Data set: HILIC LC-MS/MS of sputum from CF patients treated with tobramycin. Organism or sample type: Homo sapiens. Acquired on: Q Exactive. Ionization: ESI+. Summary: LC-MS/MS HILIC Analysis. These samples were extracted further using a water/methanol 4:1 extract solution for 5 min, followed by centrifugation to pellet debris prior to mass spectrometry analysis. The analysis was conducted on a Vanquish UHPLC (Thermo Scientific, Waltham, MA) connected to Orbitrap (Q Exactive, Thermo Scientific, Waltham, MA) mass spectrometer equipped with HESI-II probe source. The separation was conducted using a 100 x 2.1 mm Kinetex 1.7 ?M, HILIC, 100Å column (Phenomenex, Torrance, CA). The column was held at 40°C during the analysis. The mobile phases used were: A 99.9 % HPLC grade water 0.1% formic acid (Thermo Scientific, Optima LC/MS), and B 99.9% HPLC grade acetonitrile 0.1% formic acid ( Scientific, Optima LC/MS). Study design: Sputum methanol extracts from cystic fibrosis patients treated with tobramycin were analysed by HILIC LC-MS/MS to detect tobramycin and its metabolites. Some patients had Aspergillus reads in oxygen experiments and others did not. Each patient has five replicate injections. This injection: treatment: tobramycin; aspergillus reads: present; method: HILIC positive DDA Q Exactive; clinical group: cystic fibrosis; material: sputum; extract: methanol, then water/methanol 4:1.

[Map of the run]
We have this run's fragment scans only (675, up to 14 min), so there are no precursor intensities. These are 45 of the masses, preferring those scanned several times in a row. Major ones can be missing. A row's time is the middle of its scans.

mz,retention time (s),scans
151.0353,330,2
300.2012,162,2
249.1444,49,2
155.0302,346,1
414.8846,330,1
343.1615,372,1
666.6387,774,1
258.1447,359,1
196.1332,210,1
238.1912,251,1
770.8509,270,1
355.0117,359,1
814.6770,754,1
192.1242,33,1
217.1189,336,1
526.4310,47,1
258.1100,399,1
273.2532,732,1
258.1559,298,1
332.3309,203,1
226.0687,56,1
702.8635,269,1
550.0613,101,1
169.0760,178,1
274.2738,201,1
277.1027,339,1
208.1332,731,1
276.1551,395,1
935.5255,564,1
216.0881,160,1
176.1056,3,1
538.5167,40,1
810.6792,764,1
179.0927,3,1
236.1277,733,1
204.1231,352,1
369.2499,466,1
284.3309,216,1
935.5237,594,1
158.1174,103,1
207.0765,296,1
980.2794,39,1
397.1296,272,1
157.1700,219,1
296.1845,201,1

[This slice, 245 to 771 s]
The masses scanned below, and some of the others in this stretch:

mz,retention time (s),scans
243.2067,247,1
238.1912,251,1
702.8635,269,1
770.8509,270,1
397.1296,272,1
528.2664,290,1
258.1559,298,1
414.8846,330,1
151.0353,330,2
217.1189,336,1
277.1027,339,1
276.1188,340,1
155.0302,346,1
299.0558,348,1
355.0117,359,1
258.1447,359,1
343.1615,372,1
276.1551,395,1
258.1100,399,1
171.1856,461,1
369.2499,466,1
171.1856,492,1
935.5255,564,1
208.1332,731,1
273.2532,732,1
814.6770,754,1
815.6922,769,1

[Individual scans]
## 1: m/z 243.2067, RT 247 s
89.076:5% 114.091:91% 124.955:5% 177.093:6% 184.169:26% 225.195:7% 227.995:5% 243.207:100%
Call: C13H27N2O2+; most likely C13H26N2O2 as [M+H]+. No structure assigned. Estimated probability 0.82.
Peaks:
- 114.091 = C6H12NO+ (C7H15NO lost)
- 184.169 = C11H22NO+ (C2H5NO lost)
- 225.195 = C13H25N2O+ (H2O lost)
- 243.207 = precursor
Ranked candidates for C13H26N2O2 [M+H]+:
- 0.10 6-amino-N-(6-oxoheptyl)hexanamide, CC(=O)CCCCCNC(=O)CCCCCN
- 0.04 CCCCCCC(=O)NCCCCNC(C)=O (in silico)
- 0.86 not listed

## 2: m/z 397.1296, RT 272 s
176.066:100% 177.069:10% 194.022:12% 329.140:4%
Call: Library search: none. Formula: undetermined.

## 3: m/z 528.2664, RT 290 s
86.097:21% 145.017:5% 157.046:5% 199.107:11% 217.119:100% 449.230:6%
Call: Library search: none. Formula: undetermined. By mass alone: 86.097 C5H12N+.

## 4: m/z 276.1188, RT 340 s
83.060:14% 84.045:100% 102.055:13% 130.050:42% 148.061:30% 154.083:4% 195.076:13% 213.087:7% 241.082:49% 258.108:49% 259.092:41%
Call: [M+H]+ of C10H17N3O6; a weak lead is Gln-Glu, NC(=O)CCC(N)C(=O)NC(CCC(=O)O)C(=O)O or something close to it. Estimated probability 0.54.
Peaks:
- 83.060 = C4H7N2+ (C6H11NO6 lost)
- 84.045 = C4H6NO+ (C6H12N2O5 lost)
- 102.055 = C4H8NO2+ (C6H10N2O4 lost)
- 130.050 = C5H8NO3+ (C5H10N2O3 lost)
- 148.061 = C5H10NO4+ (C5H8N2O2 lost)
- 195.076 = C9H11N2O3+
- 213.087 = C9H13N2O4+ (CH5NO2 lost)
- 241.082 = C10H13N2O5+ (H2O + NH3 lost)
- 258.108 = C10H16N3O5+ (H2O lost)
- 259.092 = C10H15N2O6+ (NH3 lost)

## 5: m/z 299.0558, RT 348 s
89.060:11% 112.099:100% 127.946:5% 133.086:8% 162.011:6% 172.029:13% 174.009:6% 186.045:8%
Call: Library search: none. Formula: undetermined. By mass alone: 133.086 C6H13O3+, 89.060 C4H9O2+.

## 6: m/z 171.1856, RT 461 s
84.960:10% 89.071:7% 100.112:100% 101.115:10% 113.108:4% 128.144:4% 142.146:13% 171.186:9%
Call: C10H23N2+; most likely C10H22N2 as [M+H]+. No structure assigned. Estimated probability 0.87.
Peaks:
- 100.112 = C6H14N+ (C4H9N lost)
- 128.144 = C8H18N+ (C2H5N lost)
- 171.186 = precursor

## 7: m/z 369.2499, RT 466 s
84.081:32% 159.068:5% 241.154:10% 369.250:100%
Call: C18H33N4O4+; most likely C18H32N4O4 as [M+H]+. No structure assigned. A better scan would help confirm this. Estimated probability 0.83.
Peaks:
- 84.081 = C5H10N+
- 159.068 = C10H9NO+•
- 241.154 = C12H21N2O3+ (C6H12N2O lost)
- 369.250 = precursor
Ranked candidates for C18H32N4O4 [M+H]+:
- 0.13 CCOC(=O)C1CCCN1C(=O)C1CCCN1C(=O)C(N)CCCCN (in silico)
- 0.05 CC(C)CC1C(=O)NC(CCCCN)C(=O)N2CC(O)CC2C(=O)N1C (in silico)
- 0.82 not listed

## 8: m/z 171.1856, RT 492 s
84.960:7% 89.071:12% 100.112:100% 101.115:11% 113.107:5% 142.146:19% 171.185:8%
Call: C10H23N2+; most likely C10H22N2 as [M+H]+. No structure assigned. Estimated probability 0.86.
Peaks:
- 100.112 = C6H14N+ (C4H9N lost)
- 113.107 = C6H13N2+ (C4H10 lost)
- 171.185 = precursor
Ranked candidates for C10H22N2 [M+H]+:
- 0.12 N,N,N',N'-tetraethylethene-1,2-diamine, CCN(C=CN(CC)CC)CC
- 0.88 not listed

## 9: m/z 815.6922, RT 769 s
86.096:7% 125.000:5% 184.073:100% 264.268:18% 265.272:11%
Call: Tentatively the lipid SM 42:2;O2 (C47H93N2O6P, [M+H]+). The selected precursor is its M+2 isotope peak. Estimated probability 0.65.

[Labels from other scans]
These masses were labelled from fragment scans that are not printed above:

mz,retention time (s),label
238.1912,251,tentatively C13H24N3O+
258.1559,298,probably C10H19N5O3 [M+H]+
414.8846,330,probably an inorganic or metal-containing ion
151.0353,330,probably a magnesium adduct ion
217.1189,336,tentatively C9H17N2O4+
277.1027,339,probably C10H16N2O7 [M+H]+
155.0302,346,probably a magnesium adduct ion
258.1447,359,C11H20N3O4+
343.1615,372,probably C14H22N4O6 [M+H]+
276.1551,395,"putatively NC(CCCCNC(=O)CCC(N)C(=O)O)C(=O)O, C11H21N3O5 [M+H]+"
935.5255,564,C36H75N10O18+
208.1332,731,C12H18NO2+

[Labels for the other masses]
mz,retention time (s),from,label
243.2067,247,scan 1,probably C13H26N2O2 [M+H]+
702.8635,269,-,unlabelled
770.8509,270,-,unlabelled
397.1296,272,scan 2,unlabelled
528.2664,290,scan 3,unlabelled
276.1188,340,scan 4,"tentatively Gln-Glu or an isomer, C10H17N3O6 [M+H]+"
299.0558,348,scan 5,unlabelled
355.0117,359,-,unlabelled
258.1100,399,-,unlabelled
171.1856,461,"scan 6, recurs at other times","probably C10H22N2 [M+H]+ (perhaps background, or a peak's tail)"
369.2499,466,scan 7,probably C18H32N4O4 [M+H]+
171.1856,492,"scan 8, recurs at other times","probably C10H22N2 [M+H]+ (perhaps background, or a peak's tail)"
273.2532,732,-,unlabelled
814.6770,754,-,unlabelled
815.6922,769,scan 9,perhaps an isotope peak of C47H94N2O6P+